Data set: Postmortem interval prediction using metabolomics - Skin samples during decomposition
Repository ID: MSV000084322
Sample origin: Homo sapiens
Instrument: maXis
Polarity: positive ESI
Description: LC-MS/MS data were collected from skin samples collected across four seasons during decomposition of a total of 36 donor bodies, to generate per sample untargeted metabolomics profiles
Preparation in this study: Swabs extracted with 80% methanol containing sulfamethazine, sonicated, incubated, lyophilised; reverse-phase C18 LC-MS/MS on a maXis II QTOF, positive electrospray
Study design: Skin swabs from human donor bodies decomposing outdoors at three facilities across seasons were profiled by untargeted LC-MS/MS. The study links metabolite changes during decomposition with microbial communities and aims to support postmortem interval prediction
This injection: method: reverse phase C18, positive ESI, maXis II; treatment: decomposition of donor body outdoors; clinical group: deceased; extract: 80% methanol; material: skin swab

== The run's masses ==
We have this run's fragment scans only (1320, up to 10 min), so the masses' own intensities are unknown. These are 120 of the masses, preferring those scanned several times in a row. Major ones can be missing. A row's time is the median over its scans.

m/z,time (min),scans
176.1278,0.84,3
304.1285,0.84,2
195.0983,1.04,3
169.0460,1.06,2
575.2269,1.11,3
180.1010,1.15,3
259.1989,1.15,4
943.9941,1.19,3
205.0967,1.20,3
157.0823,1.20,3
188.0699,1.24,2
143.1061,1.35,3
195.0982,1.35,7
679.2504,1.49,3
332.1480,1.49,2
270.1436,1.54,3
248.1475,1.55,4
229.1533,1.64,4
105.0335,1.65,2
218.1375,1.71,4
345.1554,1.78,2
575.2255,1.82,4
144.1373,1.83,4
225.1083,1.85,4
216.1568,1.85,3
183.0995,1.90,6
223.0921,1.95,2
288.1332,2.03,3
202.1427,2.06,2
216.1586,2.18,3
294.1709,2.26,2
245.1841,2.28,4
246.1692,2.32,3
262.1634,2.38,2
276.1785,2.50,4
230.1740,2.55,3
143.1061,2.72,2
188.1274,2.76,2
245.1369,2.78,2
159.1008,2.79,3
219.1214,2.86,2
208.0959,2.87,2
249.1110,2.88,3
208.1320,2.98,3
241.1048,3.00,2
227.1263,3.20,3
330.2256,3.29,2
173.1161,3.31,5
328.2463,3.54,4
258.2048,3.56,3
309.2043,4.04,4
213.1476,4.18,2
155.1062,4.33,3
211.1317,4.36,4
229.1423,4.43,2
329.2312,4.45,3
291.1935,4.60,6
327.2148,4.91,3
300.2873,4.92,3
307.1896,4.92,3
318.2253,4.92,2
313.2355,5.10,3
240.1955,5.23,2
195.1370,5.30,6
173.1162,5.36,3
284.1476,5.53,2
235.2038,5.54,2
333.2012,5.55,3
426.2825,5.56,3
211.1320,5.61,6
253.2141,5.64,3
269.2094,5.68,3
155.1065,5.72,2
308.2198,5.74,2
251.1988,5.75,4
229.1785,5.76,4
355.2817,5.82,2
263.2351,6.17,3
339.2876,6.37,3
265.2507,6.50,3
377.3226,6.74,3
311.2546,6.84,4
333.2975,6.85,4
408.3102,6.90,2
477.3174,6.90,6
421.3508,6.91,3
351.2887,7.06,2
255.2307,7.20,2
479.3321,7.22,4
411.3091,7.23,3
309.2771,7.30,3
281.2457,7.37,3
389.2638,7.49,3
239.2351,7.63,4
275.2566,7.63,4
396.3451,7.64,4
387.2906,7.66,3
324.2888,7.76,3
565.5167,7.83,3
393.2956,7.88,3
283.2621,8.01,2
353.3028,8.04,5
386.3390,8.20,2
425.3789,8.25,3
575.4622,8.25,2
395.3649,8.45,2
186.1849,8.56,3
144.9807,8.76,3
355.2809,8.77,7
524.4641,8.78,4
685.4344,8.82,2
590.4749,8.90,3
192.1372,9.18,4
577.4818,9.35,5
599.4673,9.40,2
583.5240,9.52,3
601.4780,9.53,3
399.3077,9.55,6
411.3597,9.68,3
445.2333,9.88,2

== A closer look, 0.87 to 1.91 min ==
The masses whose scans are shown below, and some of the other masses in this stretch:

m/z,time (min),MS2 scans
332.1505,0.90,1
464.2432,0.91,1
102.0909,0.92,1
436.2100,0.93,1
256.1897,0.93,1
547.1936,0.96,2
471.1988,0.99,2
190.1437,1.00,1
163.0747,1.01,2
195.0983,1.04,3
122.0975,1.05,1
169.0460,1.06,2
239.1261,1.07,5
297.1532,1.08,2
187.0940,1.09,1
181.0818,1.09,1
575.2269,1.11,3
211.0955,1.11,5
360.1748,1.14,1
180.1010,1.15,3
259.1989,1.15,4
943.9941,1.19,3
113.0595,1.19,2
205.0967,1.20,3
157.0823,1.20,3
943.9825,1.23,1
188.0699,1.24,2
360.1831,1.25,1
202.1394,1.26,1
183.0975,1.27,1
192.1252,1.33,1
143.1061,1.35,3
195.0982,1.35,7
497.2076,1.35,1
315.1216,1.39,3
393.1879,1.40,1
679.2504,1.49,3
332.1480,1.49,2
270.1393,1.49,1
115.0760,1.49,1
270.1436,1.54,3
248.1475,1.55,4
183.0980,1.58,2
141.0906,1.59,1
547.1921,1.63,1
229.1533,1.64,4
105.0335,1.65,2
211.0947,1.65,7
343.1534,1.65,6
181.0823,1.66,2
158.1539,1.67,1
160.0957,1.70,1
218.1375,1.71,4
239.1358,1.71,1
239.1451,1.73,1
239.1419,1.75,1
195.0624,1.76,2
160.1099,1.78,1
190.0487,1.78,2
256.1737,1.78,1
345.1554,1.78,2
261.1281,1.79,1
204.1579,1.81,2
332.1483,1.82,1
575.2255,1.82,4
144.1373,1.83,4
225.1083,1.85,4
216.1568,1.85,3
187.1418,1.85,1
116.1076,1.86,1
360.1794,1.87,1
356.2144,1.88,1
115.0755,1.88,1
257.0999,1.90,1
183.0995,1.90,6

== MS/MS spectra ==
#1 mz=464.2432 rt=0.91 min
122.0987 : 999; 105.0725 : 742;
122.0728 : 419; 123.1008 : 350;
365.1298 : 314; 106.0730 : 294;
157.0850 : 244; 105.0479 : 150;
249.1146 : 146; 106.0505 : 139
No confident formula. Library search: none.

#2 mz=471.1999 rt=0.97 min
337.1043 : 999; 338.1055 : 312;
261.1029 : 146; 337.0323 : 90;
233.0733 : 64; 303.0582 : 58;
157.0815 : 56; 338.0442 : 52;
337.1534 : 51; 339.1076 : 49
Ion C24H32NaO8+, likely [M+Na]+ of C24H32O8; structure open. This scan alone may not settle the call.
Assigned peaks: 337.1043 C18H18NaO5+

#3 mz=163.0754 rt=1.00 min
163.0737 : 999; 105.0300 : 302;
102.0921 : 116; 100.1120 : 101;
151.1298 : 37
The ion is C10H11O2+. This scan alone may not settle the call.

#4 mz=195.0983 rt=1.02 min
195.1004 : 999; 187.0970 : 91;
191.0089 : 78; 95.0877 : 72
The ion is C9H16NaO3+. This ion alone may not settle the call.

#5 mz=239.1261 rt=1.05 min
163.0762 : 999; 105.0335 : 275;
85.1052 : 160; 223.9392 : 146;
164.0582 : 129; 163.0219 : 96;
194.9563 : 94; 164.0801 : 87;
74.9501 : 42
Ion C13H19O4+, likely [M+H]+ of C13H18O4; structure open. This scan alone may not settle the call.
Assigned peaks: 105.0335 C7H5O+; 163.0762 C10H11O2+
Candidates for C13H18O4 [M+H]+, with the chance of each: 1-(2-hydroxypropoxy)propan-2-yl benzoate, CC(O)COCC(C)OC(=O)c1ccccc1, p=17%; 1-(1-hydroxypropan-2-yloxy)propan-2-yl benzoate, CC(CO)OCC(C)OC(=O)c1ccccc1, p=8%; 2-(2-hydroxypropoxy)propyl benzoate, CC(O)COC(C)COC(=O)c1ccccc1, p=8%; 3-(3-hydroxypropoxy)propyl benzoate, O=C(OCCCOCCCO)c1ccccc1, p=5%; 2-(1-hydroxypropan-2-yloxy)propyl benzoate, CC(CO)OC(C)COC(=O)c1ccccc1, p=4%; something else, p=58%

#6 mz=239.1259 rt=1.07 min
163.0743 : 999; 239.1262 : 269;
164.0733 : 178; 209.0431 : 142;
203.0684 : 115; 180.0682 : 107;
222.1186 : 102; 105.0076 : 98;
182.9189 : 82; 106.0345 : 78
Ion C13H19O4+, likely [M+H]+ of C13H18O4; structure open. Class: Benzene and substituted derivatives. This scan alone may not settle the call.
Assigned peaks: 163.0743 C10H11O2+; 239.1262 C13H19O4+ precursor
Candidates for C13H18O4 [M+H]+, with the chance of each: 1-(2-hydroxypropoxy)propan-2-yl benzoate, CC(O)COCC(C)OC(=O)c1ccccc1, p=17%; 1-(1-hydroxypropan-2-yloxy)propan-2-yl benzoate, CC(CO)OCC(C)OC(=O)c1ccccc1, p=8%; 2-(2-hydroxypropoxy)propyl benzoate, CC(O)COC(C)COC(=O)c1ccccc1, p=8%; 3-(3-hydroxypropoxy)propyl benzoate, O=C(OCCCOCCCO)c1ccccc1, p=5%; 2-(1-hydroxypropan-2-yloxy)propyl benzoate, CC(CO)OC(C)COC(=O)c1ccccc1, p=4%; something else, p=58%

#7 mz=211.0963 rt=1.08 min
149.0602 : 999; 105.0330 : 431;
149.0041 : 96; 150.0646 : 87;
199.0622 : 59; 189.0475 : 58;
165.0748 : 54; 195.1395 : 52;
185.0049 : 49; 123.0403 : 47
Likely 2-(2-Hydroxyethoxy)ethyl benzoate, O=C(OCCOCCO)c1ccccc1 (C11H14O4, [M+H]+). This scan alone may not settle the call.
Assigned peaks: 105.0330 C7H5O+ benzoyl; 149.0602 C9H9O2+ (piece *CCOC(=O)c1ccccc1)
Candidates for C11H14O4 [M+H]+, with the chance of each: 2-(2-Hydroxyethoxy)ethyl benzoate, O=C(OCCOCCO)c1ccccc1, p=77%; something else, p=23%

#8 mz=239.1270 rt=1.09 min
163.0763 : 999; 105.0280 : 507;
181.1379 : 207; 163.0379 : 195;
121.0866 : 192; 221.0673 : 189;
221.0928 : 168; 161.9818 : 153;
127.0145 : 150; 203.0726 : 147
The ion is C13H19O4+. This scan alone may not settle the call. Some main peaks are unassigned, so the spectrum may be mixed.

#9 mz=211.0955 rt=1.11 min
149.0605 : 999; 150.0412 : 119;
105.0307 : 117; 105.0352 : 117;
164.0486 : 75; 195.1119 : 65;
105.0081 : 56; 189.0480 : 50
Tentatively 2-(2-Hydroxyethoxy)ethyl benzoate, O=C(OCCOCCO)c1ccccc1 (C11H14O4, [M+H]+).
Assigned peaks: 105.0352 C7H5O+; 149.0605 C9H9O2+
Candidates for C11H14O4 [M+H]+, with the chance of each: 2-(2-Hydroxyethoxy)ethyl benzoate, O=C(OCCOCCO)c1ccccc1, p=63%; something else, p=37%

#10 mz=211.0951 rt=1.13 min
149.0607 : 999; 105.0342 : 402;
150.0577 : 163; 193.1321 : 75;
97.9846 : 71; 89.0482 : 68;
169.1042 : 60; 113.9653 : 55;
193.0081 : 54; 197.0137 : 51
Likely 2-(2-Hydroxyethoxy)ethyl benzoate, O=C(OCCOCCO)c1ccccc1 (C11H14O4, [M+H]+). This scan alone may not settle the call.
Assigned peaks: 105.0342 C7H5O+ benzoyl; 149.0607 C9H9O2+ (piece *CCOC(=O)c1ccccc1)
Candidates for C11H14O4 [M+H]+, with the chance of each: 2-(2-Hydroxyethoxy)ethyl benzoate, O=C(OCCOCCO)c1ccccc1, p=71%; something else, p=29%

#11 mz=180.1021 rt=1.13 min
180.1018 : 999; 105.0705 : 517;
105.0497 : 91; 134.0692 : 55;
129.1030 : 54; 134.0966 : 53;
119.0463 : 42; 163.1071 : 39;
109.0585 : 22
Ion C10H14NO2+, likely [M+H]+ of C10H13NO2; structure open. This scan alone may not settle the call.
Assigned peaks: 105.0705 C8H9+; 134.0966 C9H12N+; 180.1018 C10H14NO2+ precursor
Candidates for C10H13NO2 [M+H]+, with the chance of each: 2-(2-phenylethylamino)acetic acid, O=C(O)CNCCc1ccccc1, p=43%; something else, p=57%

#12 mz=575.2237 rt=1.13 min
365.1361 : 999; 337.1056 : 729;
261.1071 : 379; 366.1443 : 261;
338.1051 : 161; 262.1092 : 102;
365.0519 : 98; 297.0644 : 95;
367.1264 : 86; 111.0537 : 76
Ion C31H36NaO9+, likely [M+Na]+ of C31H36O9; structure open.
Assigned peaks: 261.1071 C13H18NaO4+

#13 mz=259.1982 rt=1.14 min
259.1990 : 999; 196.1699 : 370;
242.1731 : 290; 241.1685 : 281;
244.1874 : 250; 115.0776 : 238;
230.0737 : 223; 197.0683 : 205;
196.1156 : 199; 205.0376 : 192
Mass differences fit NH3 to 242.1731. Tentative formulas, best first: C13H27N2O3+ 0.37. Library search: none.

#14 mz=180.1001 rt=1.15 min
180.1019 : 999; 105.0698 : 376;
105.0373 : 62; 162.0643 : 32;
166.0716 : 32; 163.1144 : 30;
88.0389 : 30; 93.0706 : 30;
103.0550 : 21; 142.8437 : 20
The ion is C10H14NO2+. This scan alone may not settle the call.
Assigned peaks: 88.0389 C3H6NO2+; 93.0706 C7H9+; 103.0550 C8H7+; 105.0698 C8H9+; 180.1019 C10H14NO2+ precursor

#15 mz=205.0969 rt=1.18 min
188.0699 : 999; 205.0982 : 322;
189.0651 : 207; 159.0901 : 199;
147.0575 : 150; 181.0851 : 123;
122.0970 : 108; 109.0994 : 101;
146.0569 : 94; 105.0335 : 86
Ion C11H13N2O2+, likely [M+H]+ of C11H12N2O2; structure open.
Assigned peaks: 105.0335 C7H5O+; 122.0970 C8H12N+; 159.0901 C10H11N2+; 188.0699 C11H10NO2+; 189.0651 C10H9N2O2+; 205.0982 C11H13N2O2+ precursor
Candidates for C11H12N2O2 [M+H]+, with the chance of each: 2-(1H-indol-3-ylmethylamino)acetic acid, O=C(O)CNCc1c[nH]c2ccccc12, p=10%; Tryptophan, NC(Cc1c[nH]c2ccccc12)C(=O)O, p=3%; something else, p=87%

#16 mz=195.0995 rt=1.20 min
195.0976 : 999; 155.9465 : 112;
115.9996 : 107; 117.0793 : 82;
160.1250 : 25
Best ion formula, uncertain: C9H16NaO3+. This scan alone may not settle the call.

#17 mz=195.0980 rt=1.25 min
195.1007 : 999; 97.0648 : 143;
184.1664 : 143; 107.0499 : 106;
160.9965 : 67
Best ion formula, uncertain: C9H16NaO3+. This scan alone may not settle the call.
Assigned peaks: 97.0648 C6H9O+; 107.0499 C7H7O+; 195.1007 C9H16NaO3+ precursor

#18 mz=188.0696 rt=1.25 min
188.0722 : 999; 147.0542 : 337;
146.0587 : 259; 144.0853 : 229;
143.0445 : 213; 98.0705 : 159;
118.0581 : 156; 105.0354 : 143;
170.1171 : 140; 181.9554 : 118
Elutes with scan 15, and the two masses fit one molecule, C11H12N2O2, as [M+H]+ there and [M+H-NH3]+ here. The ion is then C11H10NO2+.

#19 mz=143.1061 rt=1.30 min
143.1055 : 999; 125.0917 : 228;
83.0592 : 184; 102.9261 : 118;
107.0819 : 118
Ion C8H15O2+, likely [M+H]+ of C8H14O2; structure open.

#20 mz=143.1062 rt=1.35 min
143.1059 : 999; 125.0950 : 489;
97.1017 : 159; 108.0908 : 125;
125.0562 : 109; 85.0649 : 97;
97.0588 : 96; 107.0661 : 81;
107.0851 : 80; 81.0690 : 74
Ion C8H15O2+, likely [M+H]+ of C8H14O2; structure open.
Assigned peaks: 81.0690 C6H9+; 85.0649 C5H9O+; 97.1017 C7H13+; 107.0851 C8H11+; 125.0950 C8H13O+; 143.1059 C8H15O2+ precursor
Candidates for C8H14O2 [M+H]+, with the chance of each: gamma-Octanolactone, CCCCC1CCC(=O)O1, p=8%; 3,6-Octanedione, CCC(=O)CCC(=O)CC, p=4%; 6-methylheptane-2,5-dione, CC(=O)CCC(=O)C(C)C, p=4%; 3-methylheptane-2,6-dione, CC(=O)CCC(C)C(C)=O, p=3%; 2,5-Octanedione, CCCC(=O)CCC(C)=O, p=3%; something else, p=78%

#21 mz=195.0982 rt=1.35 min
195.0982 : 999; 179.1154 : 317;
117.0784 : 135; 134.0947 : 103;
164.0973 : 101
Best ion formula, uncertain: C9H16NaO3+. This scan alone may not settle the call.

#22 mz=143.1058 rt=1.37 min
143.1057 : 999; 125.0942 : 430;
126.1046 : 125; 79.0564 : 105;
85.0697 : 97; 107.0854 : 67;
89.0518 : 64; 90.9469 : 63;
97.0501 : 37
The ion is C8H15O2+. This scan alone may not settle the call.

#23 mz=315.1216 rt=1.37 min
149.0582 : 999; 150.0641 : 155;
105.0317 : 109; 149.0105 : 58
Tentatively Diethylene glycol dibenzoate, O=C(OCCOCCOC(=O)c1ccccc1)c1ccccc1 (C18H18O5, [M+H]+). This scan alone may not settle the call.
Assigned peaks: 149.0582 C9H9O2+
Candidates for C18H18O5 [M+H]+, with the chance of each: Diethylene glycol dibenzoate, O=C(OCCOCCOC(=O)c1ccccc1)c1ccccc1, p=63%; something else, p=37%

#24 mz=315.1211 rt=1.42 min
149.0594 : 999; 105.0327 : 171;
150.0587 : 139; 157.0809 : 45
Tentatively Diethylene glycol dibenzoate, O=C(OCCOCCOC(=O)c1ccccc1)c1ccccc1 (C18H18O5, [M+H]+). This scan alone may not settle the call.
Assigned peaks: 105.0327 C7H5O+; 149.0594 C9H9O2+
Candidates for C18H18O5 [M+H]+, with the chance of each: Diethylene glycol dibenzoate, O=C(OCCOCCOC(=O)c1ccccc1)c1ccccc1, p=63%; something else, p=37%

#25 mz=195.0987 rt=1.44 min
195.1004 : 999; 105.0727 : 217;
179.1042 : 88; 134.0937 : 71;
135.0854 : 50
Best ion formula, uncertain: C11H15O3+. This scan alone may not settle the call.

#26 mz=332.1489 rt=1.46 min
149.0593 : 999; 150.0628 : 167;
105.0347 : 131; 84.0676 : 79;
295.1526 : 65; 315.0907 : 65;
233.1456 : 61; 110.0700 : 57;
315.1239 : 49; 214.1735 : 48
The ion is C18H22NO5+. This scan alone may not settle the call.
Assigned peaks: 105.0347 C7H5O+; 149.0593 C9H9O2+; 315.1239 C18H19O5+

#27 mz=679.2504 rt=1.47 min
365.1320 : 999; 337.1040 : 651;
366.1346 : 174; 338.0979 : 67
Best ion formula, uncertain: C35H35N8O5S+. This scan alone may not settle the call.
Candidates for C35H34N8O5S [M+H]+, with the chance of each: [C-]#[N+]C(=Cc1cc2c(s1)-c1ccc(N(C)CCOC(=O)NCc3ccc(COc4nc(N)nc5nc[nH]c45)cc3)cc1C2(C)C)C(=O)OC, p=16%; COC(=O)C(C#N)=Cc1cc2c(s1)-c1ccc(N(C)CCOC(=O)NCc3ccc(COc4nc(N)nc5nc[nH]c45)cc3)cc1C2(C)C, p=7%; something else, p=77%

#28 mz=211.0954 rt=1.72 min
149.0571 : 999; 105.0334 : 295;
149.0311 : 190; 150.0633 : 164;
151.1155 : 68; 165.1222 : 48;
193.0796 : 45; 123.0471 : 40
The ion is C11H15O4+. This scan alone may not settle the call. Some main peaks are unassigned, so the spectrum may be mixed.

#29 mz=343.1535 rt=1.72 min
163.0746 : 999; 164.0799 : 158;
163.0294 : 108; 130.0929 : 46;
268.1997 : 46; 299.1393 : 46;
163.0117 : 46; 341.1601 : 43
Tentatively Di(propylene glycol) dibenzoate, CC(COCC(C)OC(=O)c1ccccc1)OC(=O)c1ccccc1 (C20H22O5, [M+H]+).
Assigned peaks: 163.0746 C10H11O2+
Candidates for C20H22O5 [M+H]+, with the chance of each: Di(propylene glycol) dibenzoate, CC(COCC(C)OC(=O)c1ccccc1)OC(=O)c1ccccc1, p=54%; something else, p=46%

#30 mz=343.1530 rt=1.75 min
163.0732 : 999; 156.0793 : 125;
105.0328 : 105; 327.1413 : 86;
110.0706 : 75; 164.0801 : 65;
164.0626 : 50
The ion is C20H23O5+. Some main peaks are unassigned, so the spectrum may be mixed.

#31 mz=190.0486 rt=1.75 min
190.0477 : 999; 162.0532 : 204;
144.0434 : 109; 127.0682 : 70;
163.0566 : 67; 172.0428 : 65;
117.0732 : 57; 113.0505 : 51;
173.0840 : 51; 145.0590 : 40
Ion C10H8NO3+, likely [M+H]+ of C10H7NO3; structure open.

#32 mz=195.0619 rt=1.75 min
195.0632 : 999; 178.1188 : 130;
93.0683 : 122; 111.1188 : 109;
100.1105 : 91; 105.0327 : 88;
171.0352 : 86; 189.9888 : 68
Best ion formula, uncertain: C8H12NaO4+. This scan alone may not settle the call.

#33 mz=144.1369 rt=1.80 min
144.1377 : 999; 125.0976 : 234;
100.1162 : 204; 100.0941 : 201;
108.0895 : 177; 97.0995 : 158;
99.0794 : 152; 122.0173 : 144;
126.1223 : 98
Best ion formula, uncertain: C8H18NO+. This scan alone may not settle the call.

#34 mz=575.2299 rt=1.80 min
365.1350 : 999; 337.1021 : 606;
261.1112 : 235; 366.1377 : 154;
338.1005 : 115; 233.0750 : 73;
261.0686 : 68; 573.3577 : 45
Best ion formula, uncertain: C31H36NaO9+. This scan alone may not settle the call.
Assigned peaks: 337.1021 C18H18NaO5+

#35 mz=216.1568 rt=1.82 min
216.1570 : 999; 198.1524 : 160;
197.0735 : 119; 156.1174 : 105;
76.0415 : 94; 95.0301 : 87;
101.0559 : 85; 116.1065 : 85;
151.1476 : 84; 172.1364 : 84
Best ion formula, uncertain: C11H22NO3+. This scan alone may not settle the call.

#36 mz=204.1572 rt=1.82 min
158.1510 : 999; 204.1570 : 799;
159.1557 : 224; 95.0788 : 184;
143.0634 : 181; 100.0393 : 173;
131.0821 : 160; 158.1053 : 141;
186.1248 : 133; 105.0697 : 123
Mass differences fit CH2O2 to 158.1510. No confident formula. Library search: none.

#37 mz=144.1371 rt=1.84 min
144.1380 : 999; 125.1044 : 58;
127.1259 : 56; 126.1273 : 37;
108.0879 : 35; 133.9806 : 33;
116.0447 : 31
Best ion formula, uncertain: C8H18NO+. This scan alone may not settle the call.

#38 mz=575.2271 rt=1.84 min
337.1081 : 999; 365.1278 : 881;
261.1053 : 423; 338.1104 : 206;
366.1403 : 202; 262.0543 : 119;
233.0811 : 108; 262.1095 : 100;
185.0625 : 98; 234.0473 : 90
Best ion formula, uncertain: C31H36NaO9+. This scan alone may not settle the call.

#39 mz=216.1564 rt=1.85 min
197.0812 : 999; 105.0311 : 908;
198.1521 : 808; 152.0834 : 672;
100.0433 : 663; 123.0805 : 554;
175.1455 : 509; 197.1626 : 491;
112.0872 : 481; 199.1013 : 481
Best ion formula, uncertain: C11H22NO3+. This scan alone may not settle the call.

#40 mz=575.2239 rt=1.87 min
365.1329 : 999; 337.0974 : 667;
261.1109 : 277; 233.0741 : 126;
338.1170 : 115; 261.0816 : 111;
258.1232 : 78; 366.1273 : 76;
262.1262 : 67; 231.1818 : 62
Ion C31H36NaO9+, likely [M+Na]+ of C31H36O9; structure open. This scan alone may not settle the call.
Assigned peaks: 365.1329 C20H22NaO5+

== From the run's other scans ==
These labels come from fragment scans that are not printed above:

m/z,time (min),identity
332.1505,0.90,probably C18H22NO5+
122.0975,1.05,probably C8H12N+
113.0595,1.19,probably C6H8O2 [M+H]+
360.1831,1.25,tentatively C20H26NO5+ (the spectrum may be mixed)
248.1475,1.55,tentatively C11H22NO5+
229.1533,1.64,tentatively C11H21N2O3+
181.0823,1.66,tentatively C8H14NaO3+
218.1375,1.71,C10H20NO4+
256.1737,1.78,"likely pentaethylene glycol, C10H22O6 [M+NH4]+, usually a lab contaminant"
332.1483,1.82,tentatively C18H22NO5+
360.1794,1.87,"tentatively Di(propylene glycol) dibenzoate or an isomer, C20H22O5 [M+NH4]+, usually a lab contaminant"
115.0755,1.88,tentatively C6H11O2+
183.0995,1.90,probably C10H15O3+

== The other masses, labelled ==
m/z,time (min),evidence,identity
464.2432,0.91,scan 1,no label
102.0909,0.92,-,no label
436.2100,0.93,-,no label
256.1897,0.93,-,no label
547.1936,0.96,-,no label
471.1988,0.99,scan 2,probably C24H32O8 [M+Na]+
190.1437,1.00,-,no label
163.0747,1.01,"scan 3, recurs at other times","probably C10H11O2+ (perhaps background, or a peak's tail)"
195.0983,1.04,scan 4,probably C9H16NaO3+
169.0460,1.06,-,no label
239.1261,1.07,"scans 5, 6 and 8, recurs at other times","probably C13H18O4 [M+H]+ (perhaps background, or a peak's tail)"
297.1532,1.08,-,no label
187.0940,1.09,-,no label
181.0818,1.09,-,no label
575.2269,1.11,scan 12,probably C31H36O9 [M+Na]+
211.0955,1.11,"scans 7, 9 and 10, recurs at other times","likely 2-(2-Hydroxyethoxy)ethyl benzoate, C11H14O4 [M+H]+, usually a lab contaminant (perhaps background, or a peak's tail)"
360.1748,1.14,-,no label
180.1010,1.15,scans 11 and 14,probably C10H13NO2 [M+H]+
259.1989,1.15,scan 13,no label
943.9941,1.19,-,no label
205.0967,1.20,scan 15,probably C11H12N2O2 [M+H]+
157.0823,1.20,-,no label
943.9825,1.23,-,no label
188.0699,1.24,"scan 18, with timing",probably [M+H-NH3]+ of the molecule that gives 205.0967 (C11H12N2O2)
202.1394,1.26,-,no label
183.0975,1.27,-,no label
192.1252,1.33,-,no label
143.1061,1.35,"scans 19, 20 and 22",probably C8H14O2 [M+H]+
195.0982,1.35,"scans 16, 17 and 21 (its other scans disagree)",tentatively C9H16NaO3+
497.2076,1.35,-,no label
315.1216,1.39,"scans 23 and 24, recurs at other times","tentatively Diethylene glycol dibenzoate, C18H18O5 [M+H]+, usually a lab contaminant (perhaps background, or a peak's tail)"
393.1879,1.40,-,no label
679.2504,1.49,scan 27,tentatively C35H35N8O5S+
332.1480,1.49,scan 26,probably C18H22NO5+
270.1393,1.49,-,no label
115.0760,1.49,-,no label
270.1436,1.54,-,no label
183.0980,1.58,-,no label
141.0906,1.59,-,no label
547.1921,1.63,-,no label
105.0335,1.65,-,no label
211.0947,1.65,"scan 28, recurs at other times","probably C11H15O4+ (the spectrum may be mixed) (perhaps background, or a peak's tail)"
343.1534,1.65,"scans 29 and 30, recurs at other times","tentatively Di(propylene glycol) dibenzoate, C20H22O5 [M+H]+, usually a lab contaminant (perhaps background, or a peak's tail)"
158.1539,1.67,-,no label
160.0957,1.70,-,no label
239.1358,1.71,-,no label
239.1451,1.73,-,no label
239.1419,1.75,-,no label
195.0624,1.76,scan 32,tentatively C8H12NaO4+
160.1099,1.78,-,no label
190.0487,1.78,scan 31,probably C10H7NO3 [M+H]+
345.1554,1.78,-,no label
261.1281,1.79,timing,"probably [M+Na]+ of the molecule that gives 256.1737 (likely pentaethylene glycol), usually a lab contaminant"
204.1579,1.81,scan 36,no label
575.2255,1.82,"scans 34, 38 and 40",probably C31H36O9 [M+Na]+
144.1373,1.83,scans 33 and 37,tentatively C8H18NO+
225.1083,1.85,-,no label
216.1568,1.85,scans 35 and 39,tentatively C11H22NO3+
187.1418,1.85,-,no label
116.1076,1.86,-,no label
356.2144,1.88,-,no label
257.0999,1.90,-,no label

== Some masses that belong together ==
- At 1.20 min, 2 masses probably come from one molecule, C11H12N2O2: 205.0967 [M+H]+ and 188.0699 [M+H-NH3]+.
- At 1.78 min, 2 masses probably come from one molecule, likely pentaethylene glycol (C10H22O6), usually a lab contaminant: 256.1737 [M+NH4]+ and 261.1281 [M+Na]+.